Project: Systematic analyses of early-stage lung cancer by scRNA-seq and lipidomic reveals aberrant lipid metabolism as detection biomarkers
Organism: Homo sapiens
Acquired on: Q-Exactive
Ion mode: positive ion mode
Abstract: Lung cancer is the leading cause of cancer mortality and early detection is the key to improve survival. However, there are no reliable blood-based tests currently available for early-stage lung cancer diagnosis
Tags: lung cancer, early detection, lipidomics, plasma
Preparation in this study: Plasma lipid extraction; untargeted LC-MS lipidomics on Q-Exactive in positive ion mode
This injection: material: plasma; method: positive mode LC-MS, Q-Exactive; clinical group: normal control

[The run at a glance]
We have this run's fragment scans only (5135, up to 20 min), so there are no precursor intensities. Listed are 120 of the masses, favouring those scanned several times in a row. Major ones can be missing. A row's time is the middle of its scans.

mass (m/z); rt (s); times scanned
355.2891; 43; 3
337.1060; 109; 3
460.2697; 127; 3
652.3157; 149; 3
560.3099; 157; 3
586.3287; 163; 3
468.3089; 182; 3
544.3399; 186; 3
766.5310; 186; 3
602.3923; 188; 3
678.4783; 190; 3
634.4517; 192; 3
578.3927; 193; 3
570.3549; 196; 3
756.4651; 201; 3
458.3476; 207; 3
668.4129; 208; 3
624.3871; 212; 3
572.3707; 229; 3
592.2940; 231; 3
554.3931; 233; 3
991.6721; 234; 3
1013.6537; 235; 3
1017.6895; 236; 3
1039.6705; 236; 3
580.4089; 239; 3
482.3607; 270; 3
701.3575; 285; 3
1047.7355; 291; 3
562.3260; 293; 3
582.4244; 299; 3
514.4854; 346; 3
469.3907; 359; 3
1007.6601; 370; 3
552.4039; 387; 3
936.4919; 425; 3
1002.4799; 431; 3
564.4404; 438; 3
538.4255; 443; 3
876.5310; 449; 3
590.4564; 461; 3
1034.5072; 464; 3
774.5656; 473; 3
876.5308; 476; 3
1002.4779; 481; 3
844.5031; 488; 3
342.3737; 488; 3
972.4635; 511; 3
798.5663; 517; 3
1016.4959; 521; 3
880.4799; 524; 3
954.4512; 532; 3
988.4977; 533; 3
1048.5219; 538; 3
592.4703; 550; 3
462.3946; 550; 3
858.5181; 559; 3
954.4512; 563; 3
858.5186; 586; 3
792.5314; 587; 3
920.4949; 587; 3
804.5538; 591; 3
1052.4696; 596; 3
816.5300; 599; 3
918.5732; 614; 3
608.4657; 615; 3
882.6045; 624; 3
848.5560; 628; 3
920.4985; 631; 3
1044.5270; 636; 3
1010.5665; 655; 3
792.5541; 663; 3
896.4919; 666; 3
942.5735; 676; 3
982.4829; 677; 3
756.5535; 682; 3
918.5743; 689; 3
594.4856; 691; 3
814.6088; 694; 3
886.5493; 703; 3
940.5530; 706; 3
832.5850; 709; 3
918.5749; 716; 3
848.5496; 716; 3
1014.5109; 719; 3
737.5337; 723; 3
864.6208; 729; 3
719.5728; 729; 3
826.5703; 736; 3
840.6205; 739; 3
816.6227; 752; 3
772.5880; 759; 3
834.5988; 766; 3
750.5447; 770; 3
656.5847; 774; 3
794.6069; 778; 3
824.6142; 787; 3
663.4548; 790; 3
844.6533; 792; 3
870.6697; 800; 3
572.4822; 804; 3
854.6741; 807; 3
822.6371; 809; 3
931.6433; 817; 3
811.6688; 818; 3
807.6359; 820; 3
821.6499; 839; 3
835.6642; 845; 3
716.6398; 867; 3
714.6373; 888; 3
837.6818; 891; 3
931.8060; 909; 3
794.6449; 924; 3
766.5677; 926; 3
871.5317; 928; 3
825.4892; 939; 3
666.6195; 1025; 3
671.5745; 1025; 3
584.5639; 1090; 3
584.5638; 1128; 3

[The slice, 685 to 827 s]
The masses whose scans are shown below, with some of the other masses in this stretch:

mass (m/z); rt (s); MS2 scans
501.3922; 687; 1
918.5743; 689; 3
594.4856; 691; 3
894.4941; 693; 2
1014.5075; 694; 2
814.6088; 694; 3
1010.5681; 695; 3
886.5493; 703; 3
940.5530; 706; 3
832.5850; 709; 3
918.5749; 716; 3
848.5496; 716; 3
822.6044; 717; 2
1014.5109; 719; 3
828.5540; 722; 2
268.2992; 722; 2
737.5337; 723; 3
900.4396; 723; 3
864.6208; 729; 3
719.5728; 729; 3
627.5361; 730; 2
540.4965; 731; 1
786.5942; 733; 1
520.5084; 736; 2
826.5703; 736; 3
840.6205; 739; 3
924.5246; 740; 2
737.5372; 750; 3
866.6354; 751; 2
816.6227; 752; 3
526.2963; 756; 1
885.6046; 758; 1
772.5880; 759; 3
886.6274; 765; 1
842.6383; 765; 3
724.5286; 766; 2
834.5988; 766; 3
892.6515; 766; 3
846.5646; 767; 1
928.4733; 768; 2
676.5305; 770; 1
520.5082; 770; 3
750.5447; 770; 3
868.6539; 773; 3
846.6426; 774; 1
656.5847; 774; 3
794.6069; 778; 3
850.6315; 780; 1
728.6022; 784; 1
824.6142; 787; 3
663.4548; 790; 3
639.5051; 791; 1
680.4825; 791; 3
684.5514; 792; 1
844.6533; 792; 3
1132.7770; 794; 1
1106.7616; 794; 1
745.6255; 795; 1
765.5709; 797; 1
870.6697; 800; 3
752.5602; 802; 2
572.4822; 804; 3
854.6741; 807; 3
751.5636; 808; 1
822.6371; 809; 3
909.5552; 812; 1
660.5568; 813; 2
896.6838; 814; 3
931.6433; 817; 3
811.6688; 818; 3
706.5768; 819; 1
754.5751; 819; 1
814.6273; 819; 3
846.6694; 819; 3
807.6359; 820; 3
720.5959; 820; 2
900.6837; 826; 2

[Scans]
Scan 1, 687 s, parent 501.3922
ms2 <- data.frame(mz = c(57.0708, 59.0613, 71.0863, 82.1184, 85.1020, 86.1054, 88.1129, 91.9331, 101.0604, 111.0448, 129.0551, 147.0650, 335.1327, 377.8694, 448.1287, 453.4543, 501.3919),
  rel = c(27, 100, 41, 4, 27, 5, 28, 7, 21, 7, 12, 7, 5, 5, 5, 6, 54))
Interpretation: By mass alone: 88.1129 C5H14N+, 85.1020 C6H13+, 71.0863 C5H11+, 59.0613 C2H7N2+, 57.0708 C4H9+. Tentative formulas, best first: C27H53N2O6+ 0.13. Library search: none.

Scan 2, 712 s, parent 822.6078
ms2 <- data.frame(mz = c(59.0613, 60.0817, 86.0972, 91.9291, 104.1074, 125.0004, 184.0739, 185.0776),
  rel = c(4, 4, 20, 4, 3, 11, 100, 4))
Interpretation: By mass alone: 86.0972 C5H12N+. No formula scored well. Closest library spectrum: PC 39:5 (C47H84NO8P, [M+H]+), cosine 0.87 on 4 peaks; too weak to name it.

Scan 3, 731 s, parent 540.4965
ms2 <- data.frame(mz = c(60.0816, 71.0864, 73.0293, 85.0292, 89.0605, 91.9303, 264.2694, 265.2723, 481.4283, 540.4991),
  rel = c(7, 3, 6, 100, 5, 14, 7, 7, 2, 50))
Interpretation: Fragments are those of a acylcarnitine. Mass fits CAR 26:0, C33H65NO4, as [M+H]+. Branching and the place of the chain on the backbone are not determined.
Peak assignments:
- 60.0816 C3H10N+
- 73.0293 C3H5O2+
- 85.0292 C4H5O2+
- 264.2694 C18H34N+
- 540.4991 C33H66NO4+ precursor

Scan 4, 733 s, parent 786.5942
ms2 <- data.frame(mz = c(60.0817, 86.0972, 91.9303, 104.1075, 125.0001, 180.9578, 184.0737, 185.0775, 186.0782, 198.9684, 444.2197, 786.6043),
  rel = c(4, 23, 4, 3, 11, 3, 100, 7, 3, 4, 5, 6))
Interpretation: Ion formula C44H85NO8P+; adduct and structure open. Likely class: Glycerophospholipids.
Peak assignments:
- 86.0972 C5H12N+
- 125.0001 C2H6O4P+
- 786.6043 C44H85NO8P+ precursor

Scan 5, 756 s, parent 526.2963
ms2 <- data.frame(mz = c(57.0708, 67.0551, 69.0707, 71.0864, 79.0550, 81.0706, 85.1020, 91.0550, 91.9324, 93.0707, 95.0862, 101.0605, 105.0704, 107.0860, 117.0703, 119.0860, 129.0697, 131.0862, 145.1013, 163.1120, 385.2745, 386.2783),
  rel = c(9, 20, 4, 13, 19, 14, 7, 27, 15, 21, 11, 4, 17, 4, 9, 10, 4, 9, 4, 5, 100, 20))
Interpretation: Tentative: LPE 22:6 (C27H44NO7P, [M+H]+). The chain is known only by its carbons and double bonds.
Peak assignments:
- 91.0550 C7H7+
- 93.0707 C7H9+
- 95.0862 C7H11+
- 105.0704 C8H9+
- 107.0860 C8H11+
- 117.0703 C9H9+
- 119.0860 C9H11+
- 129.0697 C10H9+
- 131.0862 C10H11+
- 145.1013 C11H13+

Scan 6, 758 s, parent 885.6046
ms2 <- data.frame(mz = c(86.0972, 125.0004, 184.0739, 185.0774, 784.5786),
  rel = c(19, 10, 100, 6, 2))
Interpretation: Ion formula probably C48H87NO11P+. What was isolated is the M+1 isotope of that ion.

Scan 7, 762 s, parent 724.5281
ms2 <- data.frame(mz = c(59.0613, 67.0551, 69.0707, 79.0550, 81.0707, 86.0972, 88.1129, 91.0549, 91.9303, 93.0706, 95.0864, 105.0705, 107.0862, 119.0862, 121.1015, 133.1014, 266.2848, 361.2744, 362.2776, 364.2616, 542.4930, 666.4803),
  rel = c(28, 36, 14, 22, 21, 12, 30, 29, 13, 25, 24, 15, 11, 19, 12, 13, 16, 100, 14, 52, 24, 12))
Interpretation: Ion formula C41H75NO7P+; adduct and structure open. Likely class: Glycerophospholipids.
Peak assignments:
- 67.0551 C5H7+
- 69.0707 C5H9+
- 79.0550 C6H7+
- 81.0707 C6H9+
- 86.0972 C5H12N+
- 88.1129 C5H14N+
- 91.0549 C7H7+
- 93.0706 C7H9+
- 95.0864 C7H11+
- 105.0705 C8H9+
- 107.0862 C8H11+
- 119.0862 C9H11+
- 121.1015 C9H13+
- 133.1014 C10H13+
- 266.2848 C18H36N+
- 361.2744 C23H37O3+
- 364.2616 C18H39NO4P+

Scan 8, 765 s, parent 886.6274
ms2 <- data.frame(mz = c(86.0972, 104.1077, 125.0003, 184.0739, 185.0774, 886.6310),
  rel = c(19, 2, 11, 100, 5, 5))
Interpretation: [M+H]+ of PC 44:8, C52H88NO8P (rule-based lipid annotation). Sum composition; the individual chains are not resolved.
Peak assignments:
- 86.0972 C5H12N+
- 125.0003 C2H6O4P+
- 886.6310 C52H89NO8P+ precursor

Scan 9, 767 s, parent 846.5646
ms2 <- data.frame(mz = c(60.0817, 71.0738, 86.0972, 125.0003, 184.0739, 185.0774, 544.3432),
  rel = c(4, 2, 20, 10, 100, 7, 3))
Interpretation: A weak lead: PC 40:7;O2, C48H82NO10P, [M+H-H2O]+.
Peak assignments:
- 86.0972 C5H12N+
- 125.0003 C2H6O4P+

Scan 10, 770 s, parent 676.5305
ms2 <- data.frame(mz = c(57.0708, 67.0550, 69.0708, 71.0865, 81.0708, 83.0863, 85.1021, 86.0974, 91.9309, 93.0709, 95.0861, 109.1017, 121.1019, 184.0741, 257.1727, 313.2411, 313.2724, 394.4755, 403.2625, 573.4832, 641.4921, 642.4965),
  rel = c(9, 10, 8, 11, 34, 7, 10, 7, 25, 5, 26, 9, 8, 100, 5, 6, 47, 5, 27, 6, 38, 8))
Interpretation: ether phosphatidylcholine; PC O-29:1; C37H74NO7P; [M+H]+. Sum composition; the individual chains are not resolved.
Peak assignments:
- 57.0708 C4H9+
- 67.0550 C5H7+
- 69.0708 C5H9+
- 71.0865 C5H11+
- 81.0708 C6H9+
- 83.0863 C6H11+
- 85.1021 C6H13+
- 86.0974 C5H12N+
- 93.0709 C7H9+
- 95.0861 C7H11+
- 109.1017 C8H13+
- 121.1019 C9H13+
- 313.2411 C18H33O4+
- 403.2625 C21H40O5P+
- 641.4921 C37H70O6P+ (loss of H2O + NH3)

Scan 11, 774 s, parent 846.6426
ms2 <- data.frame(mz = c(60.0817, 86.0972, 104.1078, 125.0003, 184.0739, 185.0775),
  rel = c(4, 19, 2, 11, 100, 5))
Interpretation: Level 3: PC O-42:7 | C50H88NO7P | [M+H]+. Sum composition; the individual chains are not resolved.
Peak assignments:
- 86.0972 C5H12N+
- 125.0003 C2H6O4P+

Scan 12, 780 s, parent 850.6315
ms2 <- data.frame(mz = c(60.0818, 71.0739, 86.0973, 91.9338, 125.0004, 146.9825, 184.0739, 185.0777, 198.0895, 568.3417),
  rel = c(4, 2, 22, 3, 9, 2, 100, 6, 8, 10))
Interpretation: Ion C49H89NO8P+, likely [M+H]+ of C49H88NO8P; structure open.
Peak assignments:
- 86.0973 C5H12N+
- 125.0004 C2H6O4P+
- 198.0895 C6H17NO4P+
- 568.3417 C30H51NO7P+

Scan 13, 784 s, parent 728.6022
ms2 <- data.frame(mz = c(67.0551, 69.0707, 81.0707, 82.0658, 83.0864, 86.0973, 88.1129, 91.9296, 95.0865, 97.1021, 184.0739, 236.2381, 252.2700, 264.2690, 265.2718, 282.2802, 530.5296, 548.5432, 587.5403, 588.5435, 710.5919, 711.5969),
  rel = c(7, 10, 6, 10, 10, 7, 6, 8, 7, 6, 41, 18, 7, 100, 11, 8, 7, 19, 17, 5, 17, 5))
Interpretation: Fragments are those of a hexosylceramide. Mass fits HexCer 18:1;O2/18:0, C42H81NO8, as [M+H]+.
Peak assignments:
- 67.0551 C5H7+
- 69.0707 C5H9+
- 81.0707 C6H9+
- 82.0658 C5H8N+
- 83.0864 C6H11+
- 88.1129 C5H14N+
- 95.0865 C7H11+
- 97.1021 C7H13+
- 236.2381 C16H30N+
- 252.2700 C17H34N+
- 264.2690 C18H34N+
- 282.2802 C18H36NO+
- 530.5296 C36H68NO+
- 548.5432 C36H70NO2+
- 587.5403 C39H71O3+
- 710.5919 C42H80NO7+ (loss of H2O)

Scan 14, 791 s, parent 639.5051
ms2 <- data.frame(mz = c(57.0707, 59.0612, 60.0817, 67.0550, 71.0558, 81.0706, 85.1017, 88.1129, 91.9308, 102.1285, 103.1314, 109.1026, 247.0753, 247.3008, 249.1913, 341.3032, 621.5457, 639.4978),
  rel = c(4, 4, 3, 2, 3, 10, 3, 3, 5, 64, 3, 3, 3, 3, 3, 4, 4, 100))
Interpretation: By mass alone: 102.1285 C6H16N+, 81.0706 C6H9+, 59.0612 C2H7N2+, 57.0707 C4H9+. No formula scored well. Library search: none.

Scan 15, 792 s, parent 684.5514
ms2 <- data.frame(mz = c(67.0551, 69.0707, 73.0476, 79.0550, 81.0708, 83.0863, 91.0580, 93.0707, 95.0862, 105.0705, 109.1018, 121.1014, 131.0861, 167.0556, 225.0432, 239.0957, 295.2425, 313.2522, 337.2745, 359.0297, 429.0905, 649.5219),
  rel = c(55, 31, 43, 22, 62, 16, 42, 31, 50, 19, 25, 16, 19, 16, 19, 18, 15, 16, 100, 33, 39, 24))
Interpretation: Ion C43H74NO5+, likely [M+NH4]+ of C43H70O5; structure open.
Peak assignments:
- 67.0551 C5H7+
- 69.0707 C5H9+
- 79.0550 C6H7+
- 81.0708 C6H9+
- 83.0863 C6H11+
- 93.0707 C7H9+
- 95.0862 C7H11+
- 105.0705 C8H9+
- 109.1018 C8H13+
- 121.1014 C9H13+
- 131.0861 C10H11+
- 295.2425 C22H31+
- 313.2522 C22H33O+
- 337.2745 C21H37O3+
- 649.5219 C43H69O4+ (loss of H2O + NH3)

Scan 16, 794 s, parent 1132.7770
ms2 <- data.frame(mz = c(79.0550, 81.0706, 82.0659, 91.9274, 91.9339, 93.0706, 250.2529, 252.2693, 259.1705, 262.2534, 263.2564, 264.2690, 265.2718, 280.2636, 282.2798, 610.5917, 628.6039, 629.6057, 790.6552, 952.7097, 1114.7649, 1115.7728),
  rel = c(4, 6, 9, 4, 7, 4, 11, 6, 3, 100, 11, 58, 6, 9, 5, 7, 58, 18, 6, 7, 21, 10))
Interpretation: Ion C60H110NO18+, likely [M+H]+ of C60H109NO18; structure open.
Candidates for C60H109NO18 [M+H]+, with the chance of each:
- CCCCCCCCC=CCCCCCCCCCCCCCC(=O)NC(COC1OC(CO)C(OC2OC(CO)C(OC3OC(CO)C(O)C(O)C3O)C(O)C2O)C(O)C1O)C(O)C=CCCC=CCCCCCCCCC (in silico): 0.13
- none of these: 0.87
Peak assignments:
- 79.0550 C6H7+
- 81.0706 C6H9+
- 82.0659 C5H8N+
- 93.0706 C7H9+
- 250.2529 C17H32N+
- 252.2693 C17H34N+
- 262.2534 C18H32N+
- 264.2690 C18H34N+
- 280.2636 C18H34NO+
- 282.2798 C18H36NO+
- 790.6552 C48H88NO7+
- 952.7097 C54H98NO12+
- 1114.7649 C60H108NO17+ (loss of H2O)

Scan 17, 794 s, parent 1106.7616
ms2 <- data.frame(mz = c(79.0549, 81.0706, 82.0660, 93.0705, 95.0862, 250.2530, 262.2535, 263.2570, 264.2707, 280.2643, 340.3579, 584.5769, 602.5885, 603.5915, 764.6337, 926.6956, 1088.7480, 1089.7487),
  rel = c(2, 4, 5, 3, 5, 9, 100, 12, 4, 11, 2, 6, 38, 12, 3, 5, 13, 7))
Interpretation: Ion C58H108NO18+, likely [M+H]+ of C58H107NO18; structure open. Likely class: Sphingolipids.
Candidates for C58H107NO18 [M+H]+, with the chance of each:
- CCCCCCCCCC=CCCC=CC(O)C(COC1OC(CO)C(OC2OC(CO)C(OC3OC(CO)C(O)C(O)C3O)C(O)C2O)C(O)C1O)NC(=O)CCCCCCCCCCCCCCCCCCCCC: 0.44
- none of these: 0.56
Peak assignments:
- 82.0660 C5H8N+
- 95.0862 C7H11+
- 250.2530 C17H32N+
- 262.2535 C18H32N+
- 280.2643 C18H34NO+
- 926.6956 C52H96NO12+
- 1088.7480 C58H106NO17+ (loss of H2O)

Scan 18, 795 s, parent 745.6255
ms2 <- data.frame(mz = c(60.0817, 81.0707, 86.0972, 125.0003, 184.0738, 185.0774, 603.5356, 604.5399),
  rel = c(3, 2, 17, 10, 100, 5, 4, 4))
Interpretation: SM 37:1;O2, C42H85N2O6P, [M+H]+; sphingomyelin by its class-specific fragments. Sum composition; the individual chains are not resolved.
Peak assignments:
- 86.0972 C5H12N+
- 125.0003 C2H6O4P+

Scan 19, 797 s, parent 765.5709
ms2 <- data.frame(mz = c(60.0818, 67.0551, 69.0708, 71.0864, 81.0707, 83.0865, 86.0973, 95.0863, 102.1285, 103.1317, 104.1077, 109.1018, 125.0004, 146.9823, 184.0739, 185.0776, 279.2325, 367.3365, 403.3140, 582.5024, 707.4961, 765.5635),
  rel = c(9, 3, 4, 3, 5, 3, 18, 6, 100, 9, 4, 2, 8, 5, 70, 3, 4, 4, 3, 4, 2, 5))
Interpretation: By mass alone: 102.1285 C6H16N+, 95.0863 C7H11+, 86.0973 C5H12N+, 60.0818 C3H10N+. No formula scored well. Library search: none.

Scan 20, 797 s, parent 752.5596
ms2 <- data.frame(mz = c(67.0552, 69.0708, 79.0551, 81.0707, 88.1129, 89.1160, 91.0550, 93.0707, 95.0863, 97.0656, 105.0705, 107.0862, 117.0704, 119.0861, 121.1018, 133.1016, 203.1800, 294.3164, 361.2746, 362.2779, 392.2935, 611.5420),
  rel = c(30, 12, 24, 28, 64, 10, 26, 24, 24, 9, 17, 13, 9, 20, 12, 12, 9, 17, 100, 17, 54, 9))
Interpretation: Ion formula C43H79NO7P+; adduct and structure open.
Peak assignments:
- 67.0552 C5H7+
- 69.0708 C5H9+
- 79.0551 C6H7+
- 81.0707 C6H9+
- 88.1129 C5H14N+
- 91.0550 C7H7+
- 93.0707 C7H9+
- 95.0863 C7H11+
- 97.0656 C6H9O+
- 105.0705 C8H9+
- 107.0862 C8H11+
- 117.0704 C9H9+
- 119.0861 C9H11+
- 121.1018 C9H13+
- 133.1016 C10H13+
- 203.1800 C15H23+
- 294.3164 C20H40N+
- 361.2746 C23H37O3+
- 392.2935 C20H43NO4P+
- 611.5420 C41H71O3+

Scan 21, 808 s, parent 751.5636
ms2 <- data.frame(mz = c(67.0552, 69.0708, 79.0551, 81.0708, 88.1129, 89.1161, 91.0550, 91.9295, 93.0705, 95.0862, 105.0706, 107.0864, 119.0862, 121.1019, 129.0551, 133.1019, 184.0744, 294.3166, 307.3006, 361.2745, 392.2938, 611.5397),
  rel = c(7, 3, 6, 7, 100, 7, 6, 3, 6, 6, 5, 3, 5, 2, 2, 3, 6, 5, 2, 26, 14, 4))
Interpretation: By mass alone: 95.0862 C7H11+, 93.0705 C7H9+, 91.0550 C7H7+, 88.1129 C5H14N+, 81.0708 C6H9+, 79.0551 C6H7+, 67.0552 C5H7+. No formula scored well. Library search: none.

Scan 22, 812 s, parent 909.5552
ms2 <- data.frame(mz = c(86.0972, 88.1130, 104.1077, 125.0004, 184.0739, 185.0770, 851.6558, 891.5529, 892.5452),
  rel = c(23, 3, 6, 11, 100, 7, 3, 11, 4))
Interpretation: Precursor loses H2O to 891.5529. By mass alone: 104.1077 C5H14NO+, 86.0972 C5H12N+. No formula scored well. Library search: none.

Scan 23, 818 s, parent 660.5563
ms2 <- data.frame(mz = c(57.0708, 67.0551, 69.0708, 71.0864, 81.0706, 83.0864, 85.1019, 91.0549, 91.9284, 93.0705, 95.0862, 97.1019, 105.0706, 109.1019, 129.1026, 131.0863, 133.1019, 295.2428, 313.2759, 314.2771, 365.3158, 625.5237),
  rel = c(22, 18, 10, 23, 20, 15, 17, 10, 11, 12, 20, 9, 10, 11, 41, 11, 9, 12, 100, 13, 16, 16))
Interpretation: Fragments are those of a diacylglycerol. Mass fits DG 16:0_22:5, C41H70O5, as [M+NH4]+. Chain lengths come from the fragments; sn-positions and double-bond positions are open.
Peak assignments:
- 57.0708 C4H9+
- 67.0551 C5H7+
- 69.0708 C5H9+
- 71.0864 C5H11+
- 81.0706 C6H9+
- 83.0864 C6H11+
- 85.1019 C6H13+
- 91.0549 C7H7+
- 93.0705 C7H9+
- 95.0862 C7H11+
- 97.1019 C7H13+
- 105.0706 C8H9+
- 109.1019 C8H13+
- 131.0863 C10H11+
- 133.1019 C10H13+
- 295.2428 C22H31+
- 313.2759 C19H37O3+
- 625.5237 C41H69O4+ (loss of H2O + NH3)

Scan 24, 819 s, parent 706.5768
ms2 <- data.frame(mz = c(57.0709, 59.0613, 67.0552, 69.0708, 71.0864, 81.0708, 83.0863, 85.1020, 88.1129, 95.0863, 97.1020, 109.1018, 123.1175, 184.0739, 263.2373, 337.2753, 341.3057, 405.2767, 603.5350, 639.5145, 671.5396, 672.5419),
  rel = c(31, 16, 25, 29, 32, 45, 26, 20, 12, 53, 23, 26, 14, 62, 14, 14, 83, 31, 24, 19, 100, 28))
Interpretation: Lipid: PC O-31:0 (C39H80NO7P, [M+H]+).
Peak assignments:
- 57.0709 C4H9+
- 67.0552 C5H7+
- 69.0708 C5H9+
- 71.0864 C5H11+
- 81.0708 C6H9+
- 83.0863 C6H11+
- 85.1020 C6H13+
- 88.1129 C5H14N+
- 95.0863 C7H11+
- 97.1020 C7H13+
- 109.1018 C8H13+
- 123.1175 C9H15+
- 263.2373 C18H31O+
- 337.2753 C21H37O3+
- 341.3057 C21H41O3+
- 405.2767 C21H42O5P+
- 603.5350 C39H71O4+
- 639.5145 C38H72O5P+
- 671.5396 C39H76O6P+ (loss of H2O + NH3)

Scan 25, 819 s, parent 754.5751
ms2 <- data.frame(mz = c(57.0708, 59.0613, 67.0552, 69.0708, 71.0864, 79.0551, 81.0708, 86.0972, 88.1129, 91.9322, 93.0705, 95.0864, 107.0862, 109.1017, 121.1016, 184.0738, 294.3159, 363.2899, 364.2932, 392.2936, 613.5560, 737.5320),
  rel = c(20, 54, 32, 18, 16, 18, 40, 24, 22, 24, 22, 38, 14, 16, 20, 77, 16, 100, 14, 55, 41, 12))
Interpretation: Ion formula C43H81NO7P+; adduct and structure open.
Peak assignments:
- 57.0708 C4H9+
- 67.0552 C5H7+
- 69.0708 C5H9+
- 71.0864 C5H11+
- 79.0551 C6H7+
- 81.0708 C6H9+
- 86.0972 C5H12N+
- 88.1129 C5H14N+
- 93.0705 C7H9+
- 95.0864 C7H11+
- 107.0862 C8H11+
- 109.1017 C8H13+
- 121.1016 C9H13+
- 294.3159 C20H40N+
- 363.2899 C23H39O3+
- 392.2936 C20H43NO4P+
- 613.5560 C41H73O3+

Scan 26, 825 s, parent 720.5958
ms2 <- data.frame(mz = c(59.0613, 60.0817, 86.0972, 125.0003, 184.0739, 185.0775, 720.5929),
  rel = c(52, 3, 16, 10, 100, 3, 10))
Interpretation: Ion formula C40H83NO7P+; adduct and structure open. Likely class: Glycerophospholipids.
Peak assignments:
- 86.0972 C5H12N+
- 125.0003 C2H6O4P+
- 720.5929 C40H83NO7P+ precursor

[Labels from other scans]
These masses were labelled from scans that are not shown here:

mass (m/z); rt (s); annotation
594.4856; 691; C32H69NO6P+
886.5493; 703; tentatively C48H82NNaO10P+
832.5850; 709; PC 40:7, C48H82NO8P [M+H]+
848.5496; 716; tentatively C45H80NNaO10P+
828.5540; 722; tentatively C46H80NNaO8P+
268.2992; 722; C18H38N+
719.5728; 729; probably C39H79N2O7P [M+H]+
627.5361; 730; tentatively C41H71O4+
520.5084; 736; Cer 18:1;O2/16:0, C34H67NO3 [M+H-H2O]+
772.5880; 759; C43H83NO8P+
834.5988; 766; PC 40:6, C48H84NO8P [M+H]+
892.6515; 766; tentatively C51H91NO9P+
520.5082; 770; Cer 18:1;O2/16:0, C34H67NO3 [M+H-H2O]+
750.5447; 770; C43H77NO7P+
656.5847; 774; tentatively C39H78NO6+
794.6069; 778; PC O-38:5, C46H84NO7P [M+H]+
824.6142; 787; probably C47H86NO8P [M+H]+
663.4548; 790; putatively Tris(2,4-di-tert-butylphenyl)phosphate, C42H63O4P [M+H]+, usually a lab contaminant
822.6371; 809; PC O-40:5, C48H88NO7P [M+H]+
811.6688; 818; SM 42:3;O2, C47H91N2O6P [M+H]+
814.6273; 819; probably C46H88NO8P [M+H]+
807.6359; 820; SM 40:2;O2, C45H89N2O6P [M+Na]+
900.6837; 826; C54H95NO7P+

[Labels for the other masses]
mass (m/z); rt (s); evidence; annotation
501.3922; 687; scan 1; unlabelled
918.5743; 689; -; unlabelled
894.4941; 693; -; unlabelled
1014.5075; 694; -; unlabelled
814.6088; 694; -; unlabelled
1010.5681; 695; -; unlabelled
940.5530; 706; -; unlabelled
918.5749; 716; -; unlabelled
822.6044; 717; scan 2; unlabelled
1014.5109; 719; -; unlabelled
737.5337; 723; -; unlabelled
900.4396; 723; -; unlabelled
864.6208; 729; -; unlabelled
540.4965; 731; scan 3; CAR 26:0, C33H65NO4 [M+H]+
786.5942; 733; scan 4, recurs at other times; C44H85NO8P+ (perhaps background, or a peak's tail)
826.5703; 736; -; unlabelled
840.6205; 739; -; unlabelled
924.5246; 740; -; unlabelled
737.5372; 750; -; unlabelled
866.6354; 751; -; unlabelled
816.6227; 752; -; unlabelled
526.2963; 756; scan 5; tentatively LPE 22:6 or an isomer, C27H44NO7P [M+H]+
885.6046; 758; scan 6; perhaps an isotope peak of C48H87NO11P+
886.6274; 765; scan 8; PC 44:8, C52H88NO8P [M+H]+
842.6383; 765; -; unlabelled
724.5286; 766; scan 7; C41H75NO7P+
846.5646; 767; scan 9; tentatively PC 40:7;O2, C48H82NO10P [M+H-H2O]+
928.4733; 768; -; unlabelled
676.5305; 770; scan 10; PC O-29:1, C37H74NO7P [M+H]+
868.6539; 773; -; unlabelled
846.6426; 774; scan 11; PC O-42:7, C50H88NO7P [M+H]+
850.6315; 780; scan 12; probably C49H88NO8P [M+H]+
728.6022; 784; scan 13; HexCer 18:1;O2/18:0, C42H81NO8 [M+H]+
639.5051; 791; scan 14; unlabelled
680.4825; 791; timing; probably [M+NH4]+ of the molecule that gives 663.4548 (putatively Tris(2,4-di-tert-butylphenyl)phosphate), usually a lab contaminant
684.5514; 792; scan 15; probably C43H70O5 [M+NH4]+
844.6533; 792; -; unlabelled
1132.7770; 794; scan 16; probably C60H109NO18 [M+H]+
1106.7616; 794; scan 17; probably C58H107NO18 [M+H]+
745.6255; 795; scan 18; SM 37:1;O2, C42H85N2O6P [M+H]+
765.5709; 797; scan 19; unlabelled
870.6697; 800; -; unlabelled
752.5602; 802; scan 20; C43H79NO7P+
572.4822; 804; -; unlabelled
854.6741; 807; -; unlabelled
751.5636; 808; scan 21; unlabelled
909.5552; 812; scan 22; unlabelled
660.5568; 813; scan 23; DG 16:0_22:5, C41H70O5 [M+NH4]+
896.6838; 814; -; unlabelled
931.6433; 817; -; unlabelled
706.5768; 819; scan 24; PC O-31:0, C39H80NO7P [M+H]+
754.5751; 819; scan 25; C43H81NO7P+
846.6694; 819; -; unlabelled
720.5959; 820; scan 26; C40H83NO7P+

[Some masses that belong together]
- At 790 s, 2 masses probably come from one molecule, putatively Tris(2,4-di-tert-butylphenyl)phosphate (C42H63O4P), usually a lab contaminant: 663.4548 [M+H]+ and 680.4825 [M+NH4]+.